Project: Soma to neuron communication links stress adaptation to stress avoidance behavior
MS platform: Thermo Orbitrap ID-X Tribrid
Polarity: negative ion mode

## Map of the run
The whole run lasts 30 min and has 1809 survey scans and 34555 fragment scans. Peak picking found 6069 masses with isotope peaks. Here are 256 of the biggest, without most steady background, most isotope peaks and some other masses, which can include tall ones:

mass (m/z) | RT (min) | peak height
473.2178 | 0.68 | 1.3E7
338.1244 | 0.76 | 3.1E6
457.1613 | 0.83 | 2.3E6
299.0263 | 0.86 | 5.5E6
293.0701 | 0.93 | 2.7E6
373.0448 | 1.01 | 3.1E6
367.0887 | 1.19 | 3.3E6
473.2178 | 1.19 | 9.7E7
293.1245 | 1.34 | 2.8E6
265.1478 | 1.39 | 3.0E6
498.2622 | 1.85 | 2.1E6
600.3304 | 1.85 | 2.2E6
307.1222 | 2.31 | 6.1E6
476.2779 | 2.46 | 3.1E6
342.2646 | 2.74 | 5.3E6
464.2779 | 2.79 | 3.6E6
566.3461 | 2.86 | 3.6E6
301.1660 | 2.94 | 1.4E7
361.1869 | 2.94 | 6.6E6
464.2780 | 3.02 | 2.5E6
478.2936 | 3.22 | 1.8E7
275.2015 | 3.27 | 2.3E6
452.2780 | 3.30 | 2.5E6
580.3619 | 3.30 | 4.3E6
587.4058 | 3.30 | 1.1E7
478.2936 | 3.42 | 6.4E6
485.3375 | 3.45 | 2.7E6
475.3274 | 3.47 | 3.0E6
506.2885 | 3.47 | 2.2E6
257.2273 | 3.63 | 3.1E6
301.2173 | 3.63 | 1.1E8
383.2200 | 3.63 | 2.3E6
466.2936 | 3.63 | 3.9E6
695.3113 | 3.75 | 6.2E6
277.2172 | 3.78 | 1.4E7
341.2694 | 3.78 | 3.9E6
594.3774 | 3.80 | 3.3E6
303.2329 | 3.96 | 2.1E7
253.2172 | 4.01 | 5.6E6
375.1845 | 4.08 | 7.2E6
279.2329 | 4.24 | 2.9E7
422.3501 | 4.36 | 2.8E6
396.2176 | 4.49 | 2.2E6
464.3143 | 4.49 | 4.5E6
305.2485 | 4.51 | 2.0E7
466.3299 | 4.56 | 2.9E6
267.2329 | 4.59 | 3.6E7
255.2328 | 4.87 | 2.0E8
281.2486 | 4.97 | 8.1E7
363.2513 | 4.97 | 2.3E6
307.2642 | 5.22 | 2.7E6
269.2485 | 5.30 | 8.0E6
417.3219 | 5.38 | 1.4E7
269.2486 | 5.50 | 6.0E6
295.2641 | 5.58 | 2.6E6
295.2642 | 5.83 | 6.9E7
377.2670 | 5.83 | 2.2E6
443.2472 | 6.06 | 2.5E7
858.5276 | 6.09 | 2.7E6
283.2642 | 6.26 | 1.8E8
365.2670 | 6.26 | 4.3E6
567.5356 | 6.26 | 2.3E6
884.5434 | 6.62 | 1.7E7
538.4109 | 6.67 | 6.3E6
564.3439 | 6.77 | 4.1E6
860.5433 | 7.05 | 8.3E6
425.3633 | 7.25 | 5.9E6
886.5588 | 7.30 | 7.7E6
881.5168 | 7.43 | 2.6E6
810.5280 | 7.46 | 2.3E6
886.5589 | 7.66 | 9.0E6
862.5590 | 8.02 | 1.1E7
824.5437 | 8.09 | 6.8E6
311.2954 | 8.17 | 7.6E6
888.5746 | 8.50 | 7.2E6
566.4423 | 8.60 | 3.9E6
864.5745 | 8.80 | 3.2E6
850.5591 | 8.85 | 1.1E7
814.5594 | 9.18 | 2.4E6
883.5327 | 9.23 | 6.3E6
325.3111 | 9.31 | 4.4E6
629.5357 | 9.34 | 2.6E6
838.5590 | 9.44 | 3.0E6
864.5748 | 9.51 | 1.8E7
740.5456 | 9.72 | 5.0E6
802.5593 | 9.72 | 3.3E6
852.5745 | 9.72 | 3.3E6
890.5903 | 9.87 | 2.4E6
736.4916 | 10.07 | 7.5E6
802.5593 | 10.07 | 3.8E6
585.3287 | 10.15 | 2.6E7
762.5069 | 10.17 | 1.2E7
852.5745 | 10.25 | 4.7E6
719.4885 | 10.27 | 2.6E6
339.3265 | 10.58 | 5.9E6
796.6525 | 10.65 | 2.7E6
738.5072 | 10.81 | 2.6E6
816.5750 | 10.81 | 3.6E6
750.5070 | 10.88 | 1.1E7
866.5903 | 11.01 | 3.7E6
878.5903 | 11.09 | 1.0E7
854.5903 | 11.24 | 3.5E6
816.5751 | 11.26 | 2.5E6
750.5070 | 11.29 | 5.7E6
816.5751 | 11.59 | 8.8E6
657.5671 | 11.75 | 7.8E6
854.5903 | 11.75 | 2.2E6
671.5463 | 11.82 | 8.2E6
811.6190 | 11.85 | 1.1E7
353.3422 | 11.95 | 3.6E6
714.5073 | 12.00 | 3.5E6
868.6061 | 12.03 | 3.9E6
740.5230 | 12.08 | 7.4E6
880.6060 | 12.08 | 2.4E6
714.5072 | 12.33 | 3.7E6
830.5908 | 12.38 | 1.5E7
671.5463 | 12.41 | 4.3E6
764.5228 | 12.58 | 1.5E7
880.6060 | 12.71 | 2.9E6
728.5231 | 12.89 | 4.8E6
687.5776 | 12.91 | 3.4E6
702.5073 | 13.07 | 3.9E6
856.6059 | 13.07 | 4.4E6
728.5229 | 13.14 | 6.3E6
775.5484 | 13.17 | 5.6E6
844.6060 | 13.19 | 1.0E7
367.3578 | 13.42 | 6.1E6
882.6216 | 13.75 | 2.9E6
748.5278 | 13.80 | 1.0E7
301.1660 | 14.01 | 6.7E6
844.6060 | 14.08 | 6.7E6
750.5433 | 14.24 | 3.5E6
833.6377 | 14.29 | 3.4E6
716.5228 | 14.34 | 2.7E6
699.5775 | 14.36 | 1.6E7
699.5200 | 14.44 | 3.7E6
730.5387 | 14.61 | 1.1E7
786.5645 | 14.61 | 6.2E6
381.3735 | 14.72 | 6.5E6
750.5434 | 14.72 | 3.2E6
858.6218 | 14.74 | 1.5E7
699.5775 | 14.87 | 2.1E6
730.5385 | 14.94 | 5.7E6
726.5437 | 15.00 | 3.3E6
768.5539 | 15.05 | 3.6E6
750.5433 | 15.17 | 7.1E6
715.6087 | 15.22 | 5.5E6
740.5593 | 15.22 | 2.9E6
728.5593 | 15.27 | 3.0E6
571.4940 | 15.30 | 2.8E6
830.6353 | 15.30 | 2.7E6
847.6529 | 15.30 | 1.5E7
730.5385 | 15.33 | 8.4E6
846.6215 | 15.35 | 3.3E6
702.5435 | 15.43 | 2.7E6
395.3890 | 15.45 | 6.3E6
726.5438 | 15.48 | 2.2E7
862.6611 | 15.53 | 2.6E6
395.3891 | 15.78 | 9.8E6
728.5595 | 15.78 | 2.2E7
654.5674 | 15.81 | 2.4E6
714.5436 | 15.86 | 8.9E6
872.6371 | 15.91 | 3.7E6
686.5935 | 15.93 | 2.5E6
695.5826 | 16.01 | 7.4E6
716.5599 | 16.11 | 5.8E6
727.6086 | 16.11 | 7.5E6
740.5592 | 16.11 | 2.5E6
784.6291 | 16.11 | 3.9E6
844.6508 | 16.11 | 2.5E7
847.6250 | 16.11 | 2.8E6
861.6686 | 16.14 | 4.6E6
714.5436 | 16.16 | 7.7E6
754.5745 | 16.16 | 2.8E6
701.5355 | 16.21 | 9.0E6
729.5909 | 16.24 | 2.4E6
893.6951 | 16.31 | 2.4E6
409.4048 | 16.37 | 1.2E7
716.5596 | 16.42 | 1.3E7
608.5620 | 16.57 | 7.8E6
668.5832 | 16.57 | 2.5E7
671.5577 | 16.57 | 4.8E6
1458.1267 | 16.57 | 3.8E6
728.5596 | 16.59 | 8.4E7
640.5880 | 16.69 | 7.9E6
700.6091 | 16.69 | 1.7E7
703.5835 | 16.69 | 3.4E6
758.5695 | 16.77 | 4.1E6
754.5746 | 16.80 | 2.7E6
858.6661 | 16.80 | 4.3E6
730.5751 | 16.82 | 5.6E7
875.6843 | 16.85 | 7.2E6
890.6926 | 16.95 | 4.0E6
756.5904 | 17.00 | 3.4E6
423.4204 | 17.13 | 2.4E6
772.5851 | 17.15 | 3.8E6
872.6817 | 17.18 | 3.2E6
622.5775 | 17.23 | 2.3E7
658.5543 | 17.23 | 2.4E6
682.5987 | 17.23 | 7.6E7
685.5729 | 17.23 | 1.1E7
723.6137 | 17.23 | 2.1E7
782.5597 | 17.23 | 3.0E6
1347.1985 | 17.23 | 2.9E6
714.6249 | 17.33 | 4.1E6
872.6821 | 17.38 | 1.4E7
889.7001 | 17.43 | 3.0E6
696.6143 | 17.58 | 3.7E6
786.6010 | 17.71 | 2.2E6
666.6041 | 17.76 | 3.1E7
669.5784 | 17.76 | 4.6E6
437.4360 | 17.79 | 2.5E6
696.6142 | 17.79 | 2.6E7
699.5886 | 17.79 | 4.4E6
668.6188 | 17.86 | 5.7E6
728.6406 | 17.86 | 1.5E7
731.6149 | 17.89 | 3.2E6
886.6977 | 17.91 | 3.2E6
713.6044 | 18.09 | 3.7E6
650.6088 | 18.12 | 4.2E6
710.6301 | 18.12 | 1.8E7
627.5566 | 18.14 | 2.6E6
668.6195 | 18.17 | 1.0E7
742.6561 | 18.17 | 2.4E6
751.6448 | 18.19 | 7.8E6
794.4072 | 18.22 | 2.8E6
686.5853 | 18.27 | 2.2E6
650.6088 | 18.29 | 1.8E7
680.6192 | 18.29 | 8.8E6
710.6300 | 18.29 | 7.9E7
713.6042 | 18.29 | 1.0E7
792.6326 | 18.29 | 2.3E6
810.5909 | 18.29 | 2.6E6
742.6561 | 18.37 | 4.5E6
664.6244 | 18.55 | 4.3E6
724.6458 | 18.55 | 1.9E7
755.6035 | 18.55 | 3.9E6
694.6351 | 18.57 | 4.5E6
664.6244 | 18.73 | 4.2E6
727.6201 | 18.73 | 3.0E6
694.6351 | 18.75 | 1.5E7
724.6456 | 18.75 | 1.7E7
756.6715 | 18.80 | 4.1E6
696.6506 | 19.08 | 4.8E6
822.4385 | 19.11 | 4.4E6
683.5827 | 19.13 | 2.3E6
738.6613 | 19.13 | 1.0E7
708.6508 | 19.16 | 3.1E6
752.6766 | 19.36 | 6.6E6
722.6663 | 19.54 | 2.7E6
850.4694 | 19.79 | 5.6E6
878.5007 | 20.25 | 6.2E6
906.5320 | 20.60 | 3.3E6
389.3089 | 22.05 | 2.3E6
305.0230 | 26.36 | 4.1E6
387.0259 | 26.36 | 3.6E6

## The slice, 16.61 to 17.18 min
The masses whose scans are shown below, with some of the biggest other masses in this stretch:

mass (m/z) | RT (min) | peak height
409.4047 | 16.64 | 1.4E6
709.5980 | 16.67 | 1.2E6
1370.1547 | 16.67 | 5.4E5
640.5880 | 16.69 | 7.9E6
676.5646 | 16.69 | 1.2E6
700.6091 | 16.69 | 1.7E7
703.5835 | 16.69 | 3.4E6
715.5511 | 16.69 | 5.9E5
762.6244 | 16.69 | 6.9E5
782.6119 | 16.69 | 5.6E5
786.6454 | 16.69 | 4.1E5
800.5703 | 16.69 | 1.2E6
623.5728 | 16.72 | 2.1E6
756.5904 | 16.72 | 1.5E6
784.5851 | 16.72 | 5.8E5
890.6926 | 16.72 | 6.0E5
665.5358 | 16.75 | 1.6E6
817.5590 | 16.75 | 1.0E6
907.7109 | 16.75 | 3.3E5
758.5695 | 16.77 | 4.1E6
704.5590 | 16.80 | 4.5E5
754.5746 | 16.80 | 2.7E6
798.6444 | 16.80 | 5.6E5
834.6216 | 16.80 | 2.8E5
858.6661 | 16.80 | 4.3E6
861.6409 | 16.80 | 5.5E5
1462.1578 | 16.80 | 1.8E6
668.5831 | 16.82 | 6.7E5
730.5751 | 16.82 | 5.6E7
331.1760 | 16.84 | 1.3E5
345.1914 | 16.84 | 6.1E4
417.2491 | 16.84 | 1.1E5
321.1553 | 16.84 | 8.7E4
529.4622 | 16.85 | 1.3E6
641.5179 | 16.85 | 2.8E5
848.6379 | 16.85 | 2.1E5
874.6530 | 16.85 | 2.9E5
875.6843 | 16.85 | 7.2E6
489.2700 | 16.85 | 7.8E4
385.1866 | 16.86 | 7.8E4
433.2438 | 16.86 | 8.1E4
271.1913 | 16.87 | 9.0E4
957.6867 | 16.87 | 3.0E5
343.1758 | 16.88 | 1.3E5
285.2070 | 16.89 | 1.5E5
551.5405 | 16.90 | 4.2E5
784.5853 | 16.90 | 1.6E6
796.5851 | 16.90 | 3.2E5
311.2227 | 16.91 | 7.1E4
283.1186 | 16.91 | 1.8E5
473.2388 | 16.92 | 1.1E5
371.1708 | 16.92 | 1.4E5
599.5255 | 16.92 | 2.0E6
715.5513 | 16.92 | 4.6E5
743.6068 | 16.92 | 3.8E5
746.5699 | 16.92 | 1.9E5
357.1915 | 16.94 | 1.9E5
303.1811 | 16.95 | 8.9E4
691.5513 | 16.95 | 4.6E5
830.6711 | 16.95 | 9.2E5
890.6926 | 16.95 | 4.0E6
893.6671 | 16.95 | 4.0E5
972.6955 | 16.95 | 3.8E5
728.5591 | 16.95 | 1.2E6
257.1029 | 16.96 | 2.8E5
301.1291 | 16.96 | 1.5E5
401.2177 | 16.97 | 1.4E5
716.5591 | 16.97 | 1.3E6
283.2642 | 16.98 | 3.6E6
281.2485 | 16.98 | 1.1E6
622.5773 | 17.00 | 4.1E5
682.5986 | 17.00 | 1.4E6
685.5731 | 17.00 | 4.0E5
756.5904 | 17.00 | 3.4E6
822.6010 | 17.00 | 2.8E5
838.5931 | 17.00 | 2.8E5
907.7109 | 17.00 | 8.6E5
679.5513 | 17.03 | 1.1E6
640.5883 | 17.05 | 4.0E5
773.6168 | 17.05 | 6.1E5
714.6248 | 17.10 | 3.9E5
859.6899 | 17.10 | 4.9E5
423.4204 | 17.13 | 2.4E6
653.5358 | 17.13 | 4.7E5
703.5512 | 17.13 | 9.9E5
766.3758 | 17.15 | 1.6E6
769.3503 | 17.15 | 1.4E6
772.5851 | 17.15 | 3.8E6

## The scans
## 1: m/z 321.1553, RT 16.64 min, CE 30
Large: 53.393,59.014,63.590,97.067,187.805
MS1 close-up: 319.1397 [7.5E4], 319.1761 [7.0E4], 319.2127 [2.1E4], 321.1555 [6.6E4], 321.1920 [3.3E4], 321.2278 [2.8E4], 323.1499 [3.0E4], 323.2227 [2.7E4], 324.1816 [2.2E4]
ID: Peaks explained: 97.067 C6H9O-, 59.014 C2H3O2-. Composition C14H25O8-; not identified further.

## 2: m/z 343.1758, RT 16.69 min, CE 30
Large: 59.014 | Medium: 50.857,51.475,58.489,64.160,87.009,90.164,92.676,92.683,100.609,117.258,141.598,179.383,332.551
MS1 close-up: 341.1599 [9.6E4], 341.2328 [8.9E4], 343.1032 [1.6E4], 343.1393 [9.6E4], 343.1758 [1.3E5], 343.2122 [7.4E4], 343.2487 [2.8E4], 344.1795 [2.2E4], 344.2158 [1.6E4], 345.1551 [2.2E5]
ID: Peaks explained: 87.009 C3H3O3-, 59.014 C2H3O2-. Composition C17H27O7-; not identified further. Some main peaks are unassigned, so the spectrum may be mixed. The spectrum may be mixed.

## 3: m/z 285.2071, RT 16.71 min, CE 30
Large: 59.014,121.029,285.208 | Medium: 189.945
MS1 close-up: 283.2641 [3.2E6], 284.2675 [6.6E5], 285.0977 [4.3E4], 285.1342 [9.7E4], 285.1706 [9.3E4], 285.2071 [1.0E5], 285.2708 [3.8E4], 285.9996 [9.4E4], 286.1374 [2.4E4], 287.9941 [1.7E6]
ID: Peaks explained: 121.029 C7H5O2-, 59.014 C2H3O2-. Composition C16H29O4-; not identified further.

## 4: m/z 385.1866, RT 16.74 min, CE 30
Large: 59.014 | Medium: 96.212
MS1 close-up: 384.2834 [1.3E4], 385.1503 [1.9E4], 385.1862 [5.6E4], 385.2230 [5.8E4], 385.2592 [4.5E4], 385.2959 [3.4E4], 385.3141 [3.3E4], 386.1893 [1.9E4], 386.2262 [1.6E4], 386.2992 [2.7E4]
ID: Best ion formula, uncertain: C19H29O8-. A better scan would help confirm this. The spectrum may be mixed.

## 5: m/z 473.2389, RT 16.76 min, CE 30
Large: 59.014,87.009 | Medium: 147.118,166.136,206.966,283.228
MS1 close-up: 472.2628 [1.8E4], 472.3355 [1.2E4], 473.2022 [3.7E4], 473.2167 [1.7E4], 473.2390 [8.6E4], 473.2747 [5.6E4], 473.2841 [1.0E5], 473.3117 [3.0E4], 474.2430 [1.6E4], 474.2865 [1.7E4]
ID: Best ion formula, uncertain: C23H37O10-. A better scan would help confirm this. The spectrum may be mixed.

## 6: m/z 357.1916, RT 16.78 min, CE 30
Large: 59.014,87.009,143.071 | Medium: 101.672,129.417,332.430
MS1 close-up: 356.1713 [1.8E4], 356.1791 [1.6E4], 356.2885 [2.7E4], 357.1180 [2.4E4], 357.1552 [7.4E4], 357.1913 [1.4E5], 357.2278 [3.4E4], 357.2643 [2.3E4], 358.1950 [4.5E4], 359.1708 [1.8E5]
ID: Composition C18H29O7-; not identified further. The spectrum may be mixed.

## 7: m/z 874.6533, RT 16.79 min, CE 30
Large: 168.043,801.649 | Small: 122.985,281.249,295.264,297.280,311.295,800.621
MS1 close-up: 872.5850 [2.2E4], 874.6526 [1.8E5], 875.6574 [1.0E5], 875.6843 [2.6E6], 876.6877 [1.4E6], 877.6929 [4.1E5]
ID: Peaks explained: 281.249 C18H33O2-, 168.043 C4H11NO4P-. Composition C48H93NO10P-; not identified further.

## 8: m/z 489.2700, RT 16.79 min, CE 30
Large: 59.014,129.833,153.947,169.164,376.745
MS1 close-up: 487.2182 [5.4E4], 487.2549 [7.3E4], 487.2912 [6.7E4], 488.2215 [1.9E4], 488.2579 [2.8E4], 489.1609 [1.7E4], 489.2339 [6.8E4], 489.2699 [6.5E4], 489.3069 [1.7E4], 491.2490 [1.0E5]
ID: Best ion formula, uncertain: C24H41O10-. Another ion of the same compound would help confirm this. Some main peaks are unassigned, so the spectrum may be mixed. The spectrum may be mixed.

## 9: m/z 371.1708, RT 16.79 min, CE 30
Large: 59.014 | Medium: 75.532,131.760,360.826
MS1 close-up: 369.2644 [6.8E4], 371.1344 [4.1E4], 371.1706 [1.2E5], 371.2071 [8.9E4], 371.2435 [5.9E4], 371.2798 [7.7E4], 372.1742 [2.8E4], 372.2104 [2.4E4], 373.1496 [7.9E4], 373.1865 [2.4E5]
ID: Composition C18H27O8-; not identified further. A better scan would help confirm this. The spectrum may be mixed.

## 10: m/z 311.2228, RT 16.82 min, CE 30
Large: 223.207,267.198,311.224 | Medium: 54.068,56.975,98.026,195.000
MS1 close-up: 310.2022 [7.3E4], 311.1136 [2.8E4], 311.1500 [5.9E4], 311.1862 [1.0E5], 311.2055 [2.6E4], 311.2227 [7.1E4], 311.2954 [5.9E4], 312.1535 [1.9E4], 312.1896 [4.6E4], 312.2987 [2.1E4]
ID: Best ion formula, uncertain: C18H31O4-. A better scan would help confirm this. The spectrum may be mixed.

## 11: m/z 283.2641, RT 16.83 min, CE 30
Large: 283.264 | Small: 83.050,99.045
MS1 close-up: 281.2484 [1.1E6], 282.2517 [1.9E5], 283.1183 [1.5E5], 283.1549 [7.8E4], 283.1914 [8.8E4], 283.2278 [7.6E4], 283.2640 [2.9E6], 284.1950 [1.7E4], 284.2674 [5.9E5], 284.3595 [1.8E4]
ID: Ion C18H35O2-, likely [M-H]- of C18H36O2; structure open.

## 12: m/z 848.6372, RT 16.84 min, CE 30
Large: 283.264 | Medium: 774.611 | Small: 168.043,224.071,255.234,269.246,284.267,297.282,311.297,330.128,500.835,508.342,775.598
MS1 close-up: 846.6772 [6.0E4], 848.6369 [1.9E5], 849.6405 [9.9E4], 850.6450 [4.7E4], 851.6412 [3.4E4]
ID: Assigned product ions: 508.342 C25H51NO7P-, 283.264 C18H35O2-, 255.234 C16H31O2-. Composition C46H91NO10P-; not identified further.

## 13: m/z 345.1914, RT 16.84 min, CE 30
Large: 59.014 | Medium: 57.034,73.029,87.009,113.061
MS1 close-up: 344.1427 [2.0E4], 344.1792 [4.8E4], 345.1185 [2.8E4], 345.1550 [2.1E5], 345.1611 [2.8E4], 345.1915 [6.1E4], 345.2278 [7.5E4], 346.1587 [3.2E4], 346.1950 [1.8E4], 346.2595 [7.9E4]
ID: Fragment formulas: 113.061 C6H9O2-, 87.009 C3H3O3-, 73.029 C3H5O2-, 59.014 C2H3O2-, 57.034 C3H5O-. Composition C17H29O7-; not identified further.

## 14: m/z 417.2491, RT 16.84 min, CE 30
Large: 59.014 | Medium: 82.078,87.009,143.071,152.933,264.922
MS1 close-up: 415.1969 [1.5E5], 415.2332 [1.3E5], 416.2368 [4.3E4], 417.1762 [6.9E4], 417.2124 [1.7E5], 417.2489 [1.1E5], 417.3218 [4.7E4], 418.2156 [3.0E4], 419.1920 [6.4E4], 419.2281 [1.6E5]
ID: Assigned ions: 143.071 C7H11O3-, 59.014 C2H3O2-. Composition C21H37O8-; not identified further.

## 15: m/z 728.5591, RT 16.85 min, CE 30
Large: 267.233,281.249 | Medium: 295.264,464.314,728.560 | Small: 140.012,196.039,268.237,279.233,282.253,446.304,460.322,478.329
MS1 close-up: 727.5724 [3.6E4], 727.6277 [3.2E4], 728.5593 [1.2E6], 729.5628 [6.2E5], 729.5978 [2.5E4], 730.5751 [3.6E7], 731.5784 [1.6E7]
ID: Ion C41H79NO7P-, likely [M-H]- of C41H80NO7P; structure open. Likely class: Glycerophospholipids.

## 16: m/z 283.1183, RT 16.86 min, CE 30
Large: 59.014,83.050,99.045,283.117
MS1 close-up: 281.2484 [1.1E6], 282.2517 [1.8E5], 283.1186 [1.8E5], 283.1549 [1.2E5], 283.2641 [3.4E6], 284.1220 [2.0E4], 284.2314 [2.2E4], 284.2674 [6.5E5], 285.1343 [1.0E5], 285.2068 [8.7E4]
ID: Assigned product ions: 99.045 C5H7O2-, 83.050 C5H7O-, 59.014 C2H3O2-. Composition C14H19O6-; not identified further.

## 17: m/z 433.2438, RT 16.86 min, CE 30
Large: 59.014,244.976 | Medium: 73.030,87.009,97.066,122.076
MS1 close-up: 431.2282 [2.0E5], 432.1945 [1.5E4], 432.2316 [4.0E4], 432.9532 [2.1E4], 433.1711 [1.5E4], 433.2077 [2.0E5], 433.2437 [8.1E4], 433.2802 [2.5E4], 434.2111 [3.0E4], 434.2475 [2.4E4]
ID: Fragment formulas: 87.009 C3H3O3-, 59.014 C2H3O2-. Best ion formula, uncertain: C21H37O9-. The spectrum may be mixed.

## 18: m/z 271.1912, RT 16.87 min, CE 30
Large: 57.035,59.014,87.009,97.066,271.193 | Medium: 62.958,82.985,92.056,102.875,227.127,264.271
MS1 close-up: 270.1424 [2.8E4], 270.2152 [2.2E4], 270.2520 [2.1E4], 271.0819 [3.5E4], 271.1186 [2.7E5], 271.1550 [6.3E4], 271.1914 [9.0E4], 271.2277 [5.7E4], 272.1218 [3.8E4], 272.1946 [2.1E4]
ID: Composition C15H27O4-; not identified further.

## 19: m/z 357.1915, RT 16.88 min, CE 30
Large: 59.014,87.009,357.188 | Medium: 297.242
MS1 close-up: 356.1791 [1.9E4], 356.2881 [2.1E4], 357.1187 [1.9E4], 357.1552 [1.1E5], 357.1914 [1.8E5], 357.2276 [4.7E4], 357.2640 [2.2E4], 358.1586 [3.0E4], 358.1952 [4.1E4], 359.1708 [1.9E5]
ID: Assigned ions: 87.009 C3H3O3-, 59.014 C2H3O2-. Composition C18H29O7-; not identified further.

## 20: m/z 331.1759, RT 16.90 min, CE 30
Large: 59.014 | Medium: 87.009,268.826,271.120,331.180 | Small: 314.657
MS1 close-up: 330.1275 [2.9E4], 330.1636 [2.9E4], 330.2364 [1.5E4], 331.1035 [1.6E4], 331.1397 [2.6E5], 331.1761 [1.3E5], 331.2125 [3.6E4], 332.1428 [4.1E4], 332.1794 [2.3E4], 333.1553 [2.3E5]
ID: Assigned product ions: 271.120 C13H19O6-, 87.009 C3H3O3-, 59.014 C2H3O2-. Composition C16H27O7-; not identified further.

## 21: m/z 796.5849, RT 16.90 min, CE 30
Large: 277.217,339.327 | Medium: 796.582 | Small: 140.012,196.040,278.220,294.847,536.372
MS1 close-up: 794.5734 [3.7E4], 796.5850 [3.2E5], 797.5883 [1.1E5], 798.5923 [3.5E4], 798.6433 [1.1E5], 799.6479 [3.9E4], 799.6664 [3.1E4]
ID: Fragments: 536.372 C27H55NO7P-, 339.327 C22H43O2-, 277.217 C18H29O2-. Lipid: PE 18:3_22:0 (C45H84NO8P, [M-H]-). Double-bond positions are not determined.

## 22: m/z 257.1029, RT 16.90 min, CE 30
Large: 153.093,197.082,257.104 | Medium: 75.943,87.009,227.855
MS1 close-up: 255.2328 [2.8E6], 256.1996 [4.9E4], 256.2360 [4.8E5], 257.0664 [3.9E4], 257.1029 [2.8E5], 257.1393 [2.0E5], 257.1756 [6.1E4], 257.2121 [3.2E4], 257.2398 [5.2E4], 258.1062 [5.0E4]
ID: Assigned product ions: 197.082 C10H13O4-, 153.093 C9H13O2-, 87.009 C3H3O3-. Composition C12H17O6-; not identified further.

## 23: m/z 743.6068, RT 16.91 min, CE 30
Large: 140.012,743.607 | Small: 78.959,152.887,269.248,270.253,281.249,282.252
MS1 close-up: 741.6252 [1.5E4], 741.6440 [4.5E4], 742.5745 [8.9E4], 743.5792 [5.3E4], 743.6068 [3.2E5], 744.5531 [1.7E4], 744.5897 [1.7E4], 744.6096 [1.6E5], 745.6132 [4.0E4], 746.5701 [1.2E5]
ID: Assigned product ions: 281.249 C18H33O2-, 269.248 C17H33O2-, 140.012 C2H7NO4P-, 78.959 O3P-. Ion C42H84N2O6P-, likely [M-H]- of C42H85N2O6P; structure open. Likely class: Organic phosphoric acids and derivatives.

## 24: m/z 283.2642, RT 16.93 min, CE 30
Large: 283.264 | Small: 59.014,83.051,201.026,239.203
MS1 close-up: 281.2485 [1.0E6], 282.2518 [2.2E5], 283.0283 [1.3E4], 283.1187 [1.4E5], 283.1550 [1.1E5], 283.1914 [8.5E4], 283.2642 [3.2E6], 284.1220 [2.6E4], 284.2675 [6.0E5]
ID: Assigned product ions: 83.051 C5H7O-, 59.014 C2H3O2-. Composition C18H35O2-; not identified further. Possibly formed in the source.

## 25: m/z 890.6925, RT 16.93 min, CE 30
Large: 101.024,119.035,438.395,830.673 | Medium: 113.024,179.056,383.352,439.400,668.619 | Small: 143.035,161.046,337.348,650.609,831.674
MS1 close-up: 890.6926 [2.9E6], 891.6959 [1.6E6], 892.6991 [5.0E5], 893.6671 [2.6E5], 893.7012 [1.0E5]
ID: Assigned ions: 830.673 C47H92NO10-, 668.619 C41H82NO5-, 438.395 C27H52NO3-, 119.035 C4H7O4-, 113.024 C5H5O3-, 101.024 C4H5O3-. Ion C49H96NO12-, likely [M+CH3COO]- of C47H93NO10; structure open.

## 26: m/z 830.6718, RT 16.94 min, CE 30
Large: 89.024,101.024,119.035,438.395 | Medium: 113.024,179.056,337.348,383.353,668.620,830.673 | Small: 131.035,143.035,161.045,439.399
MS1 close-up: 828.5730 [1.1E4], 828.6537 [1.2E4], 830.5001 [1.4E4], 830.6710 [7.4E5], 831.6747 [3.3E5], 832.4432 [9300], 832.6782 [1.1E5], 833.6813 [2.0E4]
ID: Comes out with scan 25, and the two masses fit one molecule, C47H93NO10, as [M+CH3COO]- there and [M-H]- here. Assigned ions: 438.395 C27H52NO3-, 101.024 C4H5O3-, 89.024 C3H5O3-. Lipid HexCer 41:0;O4 (C47H93NO10, [M-H]-); chains and positions are not fixed.

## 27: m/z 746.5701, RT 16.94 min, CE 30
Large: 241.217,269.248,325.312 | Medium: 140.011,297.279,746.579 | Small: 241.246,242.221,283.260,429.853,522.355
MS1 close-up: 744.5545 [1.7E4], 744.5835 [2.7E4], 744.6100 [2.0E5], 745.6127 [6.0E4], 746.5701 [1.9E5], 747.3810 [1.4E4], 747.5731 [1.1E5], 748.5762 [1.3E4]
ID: Fragment formulas: 522.355 C26H53NO7P-, 325.312 C21H41O2-, 297.279 C19H37O2-, 269.248 C17H33O2-, 241.217 C15H29O2-, 140.011 C2H7NO4P-. Fragments are those of a phosphatidylethanolamine. Mass fits PE 36:0, C41H82NO8P, as [M-H]-.

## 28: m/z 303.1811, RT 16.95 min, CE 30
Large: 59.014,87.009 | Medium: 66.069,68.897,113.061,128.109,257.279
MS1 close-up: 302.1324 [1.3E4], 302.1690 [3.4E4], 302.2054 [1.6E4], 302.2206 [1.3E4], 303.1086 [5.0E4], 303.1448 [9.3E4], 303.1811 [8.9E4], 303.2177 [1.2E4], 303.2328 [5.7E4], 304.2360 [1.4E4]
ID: Peaks explained: 113.061 C6H9O2-, 87.009 C3H3O3-, 59.014 C2H3O2-. Best ion formula, uncertain: C15H27O6-. The spectrum may be mixed.

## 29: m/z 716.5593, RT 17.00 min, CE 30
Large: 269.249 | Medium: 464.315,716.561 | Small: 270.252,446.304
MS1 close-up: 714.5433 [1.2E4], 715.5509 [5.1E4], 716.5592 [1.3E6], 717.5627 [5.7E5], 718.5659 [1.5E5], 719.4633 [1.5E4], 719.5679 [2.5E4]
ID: Peaks explained: 464.315 C23H47NO6P-, 269.249 C17H33O2-. Composition C40H79NO7P-; not identified further.

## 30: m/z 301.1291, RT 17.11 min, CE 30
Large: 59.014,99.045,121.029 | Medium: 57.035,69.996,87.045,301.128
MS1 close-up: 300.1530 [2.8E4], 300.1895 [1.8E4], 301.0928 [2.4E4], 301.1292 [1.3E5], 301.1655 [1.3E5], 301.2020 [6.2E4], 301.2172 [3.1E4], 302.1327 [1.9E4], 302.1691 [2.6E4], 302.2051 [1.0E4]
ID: Best ion formula, uncertain: C14H21O7-. A better scan would help confirm this. The spectrum may be mixed.

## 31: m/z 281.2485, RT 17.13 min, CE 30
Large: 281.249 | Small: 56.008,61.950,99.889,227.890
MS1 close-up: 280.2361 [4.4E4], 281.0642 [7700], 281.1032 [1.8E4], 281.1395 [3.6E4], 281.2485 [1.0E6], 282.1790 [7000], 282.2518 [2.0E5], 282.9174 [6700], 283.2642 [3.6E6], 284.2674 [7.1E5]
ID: Best ion formula, uncertain: C18H33O2-. A better scan would help confirm this.

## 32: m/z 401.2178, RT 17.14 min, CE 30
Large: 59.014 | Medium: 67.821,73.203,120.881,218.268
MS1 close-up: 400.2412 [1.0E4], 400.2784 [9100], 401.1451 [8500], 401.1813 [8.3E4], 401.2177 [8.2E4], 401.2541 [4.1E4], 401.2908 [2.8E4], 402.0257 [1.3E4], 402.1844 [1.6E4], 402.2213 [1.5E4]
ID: Best ion formula, uncertain: C20H33O8-. Some main peaks are unassigned, so the spectrum may be mixed. The spectrum may be mixed.

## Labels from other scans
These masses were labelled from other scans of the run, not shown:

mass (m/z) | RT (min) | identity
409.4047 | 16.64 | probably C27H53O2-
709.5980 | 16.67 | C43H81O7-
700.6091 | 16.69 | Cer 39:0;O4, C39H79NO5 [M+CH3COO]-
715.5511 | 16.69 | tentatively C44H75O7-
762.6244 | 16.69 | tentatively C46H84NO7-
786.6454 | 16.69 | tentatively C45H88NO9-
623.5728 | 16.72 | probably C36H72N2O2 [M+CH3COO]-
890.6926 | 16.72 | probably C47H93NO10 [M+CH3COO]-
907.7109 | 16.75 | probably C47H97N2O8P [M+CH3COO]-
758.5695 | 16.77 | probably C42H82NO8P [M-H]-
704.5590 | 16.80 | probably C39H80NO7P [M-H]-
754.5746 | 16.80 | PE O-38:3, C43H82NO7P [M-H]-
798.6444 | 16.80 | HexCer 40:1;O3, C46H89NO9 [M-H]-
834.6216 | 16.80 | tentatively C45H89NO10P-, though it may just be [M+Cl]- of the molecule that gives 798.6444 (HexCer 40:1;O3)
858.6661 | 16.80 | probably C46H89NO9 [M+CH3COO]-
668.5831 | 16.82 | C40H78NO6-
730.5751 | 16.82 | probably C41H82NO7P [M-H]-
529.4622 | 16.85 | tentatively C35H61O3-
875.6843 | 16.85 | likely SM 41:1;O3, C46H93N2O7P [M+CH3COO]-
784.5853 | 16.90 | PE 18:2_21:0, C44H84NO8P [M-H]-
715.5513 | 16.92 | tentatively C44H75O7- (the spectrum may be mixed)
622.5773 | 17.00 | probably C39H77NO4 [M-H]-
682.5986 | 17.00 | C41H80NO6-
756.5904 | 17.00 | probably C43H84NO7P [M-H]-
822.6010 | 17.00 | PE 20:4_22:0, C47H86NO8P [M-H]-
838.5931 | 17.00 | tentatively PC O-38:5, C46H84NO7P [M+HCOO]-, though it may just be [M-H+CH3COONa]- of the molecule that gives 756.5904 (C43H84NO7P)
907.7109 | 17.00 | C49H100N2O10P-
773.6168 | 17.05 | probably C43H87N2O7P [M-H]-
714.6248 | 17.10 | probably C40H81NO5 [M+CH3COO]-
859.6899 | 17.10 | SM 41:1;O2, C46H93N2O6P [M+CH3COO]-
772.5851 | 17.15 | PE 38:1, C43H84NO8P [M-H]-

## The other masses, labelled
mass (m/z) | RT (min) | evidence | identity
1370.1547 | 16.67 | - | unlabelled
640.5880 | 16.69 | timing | probably [M-H]- of the molecule that gives 700.6091 (Cer 39:0;O4)
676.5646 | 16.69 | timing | probably [M+Cl]- of the molecule that gives 700.6091 (Cer 39:0;O4)
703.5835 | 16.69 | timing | probably [M+NO3]- of the molecule that gives 700.6091 (Cer 39:0;O4)
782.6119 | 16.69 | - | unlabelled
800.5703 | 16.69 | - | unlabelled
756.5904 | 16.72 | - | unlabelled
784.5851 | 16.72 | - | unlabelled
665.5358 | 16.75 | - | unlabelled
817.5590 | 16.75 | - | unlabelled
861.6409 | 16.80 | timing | probably [M+NO3]- of the molecule that gives 798.6444 (HexCer 40:1;O3)
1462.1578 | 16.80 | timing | probably [2M-H]- of the molecule that gives 730.5751 (C41H82NO7P)
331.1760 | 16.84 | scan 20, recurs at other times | C16H27O7- (perhaps background, or a peak's tail)
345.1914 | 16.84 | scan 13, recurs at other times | C17H29O7- (perhaps background, or a peak's tail)
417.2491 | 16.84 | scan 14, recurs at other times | C21H37O8- (perhaps background, or a peak's tail)
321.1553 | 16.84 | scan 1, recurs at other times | C14H25O8- (perhaps background, or a peak's tail)
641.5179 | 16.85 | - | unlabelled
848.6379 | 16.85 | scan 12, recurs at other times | C46H91NO10P- (perhaps background, or a peak's tail)
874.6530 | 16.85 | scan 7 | probably C48H93NO10P-
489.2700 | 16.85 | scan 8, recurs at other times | tentatively C24H41O10- (the spectrum may be mixed) (perhaps background, or a peak's tail)
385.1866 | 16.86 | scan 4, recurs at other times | tentatively C19H29O8- (the spectrum may be mixed) (perhaps background, or a peak's tail)
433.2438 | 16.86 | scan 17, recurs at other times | tentatively C21H37O9- (the spectrum may be mixed) (perhaps background, or a peak's tail)
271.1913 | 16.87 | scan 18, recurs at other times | C15H27O4- (perhaps background, or a peak's tail)
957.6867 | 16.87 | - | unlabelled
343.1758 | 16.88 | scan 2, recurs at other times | probably C17H27O7- (the spectrum may be mixed) (perhaps background, or a peak's tail)
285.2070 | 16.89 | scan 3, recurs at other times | C16H29O4- (perhaps background, or a peak's tail)
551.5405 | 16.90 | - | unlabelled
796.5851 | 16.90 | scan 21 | PE 18:3_22:0, C45H84NO8P [M-H]-
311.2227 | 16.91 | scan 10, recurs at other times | tentatively C18H31O4- (the spectrum may be mixed) (perhaps background, or a peak's tail)
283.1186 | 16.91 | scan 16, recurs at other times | C14H19O6- (perhaps background, or a peak's tail)
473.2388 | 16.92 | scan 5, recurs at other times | tentatively C23H37O10- (the spectrum may be mixed) (perhaps background, or a peak's tail)
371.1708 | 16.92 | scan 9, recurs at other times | probably C18H27O8- (the spectrum may be mixed) (perhaps background, or a peak's tail)
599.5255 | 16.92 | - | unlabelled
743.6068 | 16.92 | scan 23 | probably C42H85N2O6P [M-H]-
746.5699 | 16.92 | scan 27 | PE 36:0, C41H82NO8P [M-H]-
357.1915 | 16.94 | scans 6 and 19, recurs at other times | C18H29O7- (the spectrum may be mixed) (perhaps background, or a peak's tail)
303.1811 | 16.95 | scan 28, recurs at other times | tentatively C15H27O6- (the spectrum may be mixed) (perhaps background, or a peak's tail)
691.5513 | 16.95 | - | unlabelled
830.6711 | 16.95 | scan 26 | HexCer 41:0;O4, C47H93NO10 [M-H]-
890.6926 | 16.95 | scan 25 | probably C47H93NO10 [M+CH3COO]-
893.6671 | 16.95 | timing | probably [M+NO3]- of the molecule that gives 830.6711 (HexCer 41:0;O4)
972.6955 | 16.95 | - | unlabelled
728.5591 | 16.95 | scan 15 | probably C41H80NO7P [M-H]-
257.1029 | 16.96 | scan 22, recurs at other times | C12H17O6- (perhaps background, or a peak's tail)
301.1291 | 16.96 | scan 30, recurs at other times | tentatively C14H21O7- (the spectrum may be mixed) (perhaps background, or a peak's tail)
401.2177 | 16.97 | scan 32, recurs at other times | tentatively C20H33O8- (the spectrum may be mixed) (perhaps background, or a peak's tail)
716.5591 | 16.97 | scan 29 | C40H79NO7P-
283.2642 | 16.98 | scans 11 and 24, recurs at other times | probably C18H36O2 [M-H]- (perhaps background, or a peak's tail)
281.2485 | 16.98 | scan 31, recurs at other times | tentatively C18H33O2- (perhaps background, or a peak's tail)
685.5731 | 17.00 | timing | probably [M+NO3]- of the molecule that gives 622.5773 (C39H77NO4)
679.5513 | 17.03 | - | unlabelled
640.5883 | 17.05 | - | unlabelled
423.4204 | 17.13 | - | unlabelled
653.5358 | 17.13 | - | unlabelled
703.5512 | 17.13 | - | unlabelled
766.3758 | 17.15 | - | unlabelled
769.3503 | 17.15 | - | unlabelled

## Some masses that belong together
- At 16.69 min, 4 masses probably come from one molecule, Cer 39:0;O4 (C39H79NO5): 700.6091 [M+CH3COO]-, 640.5880 [M-H]-, 676.5646 [M+Cl]- and 703.5835 [M+NO3]-.
- At 16.80 min, 2 masses probably come from one molecule, HexCer 40:1;O3 (C46H89NO9): 798.6444 [M-H]- and 861.6409 [M+NO3]-.
- At 16.82 min, 2 masses probably come from one molecule, C41H82NO7P: 730.5751 [M-H]- and 1462.1578 [2M-H]-.
- At 16.95 min, 2 masses probably come from one molecule, HexCer 41:0;O4 (C47H93NO10): 830.6711 [M-H]- and 893.6671 [M+NO3]-.
- At 17.00 min, 2 masses probably come from one molecule, C39H77NO4: 622.5773 [M-H]- and 685.5731 [M+NO3]-.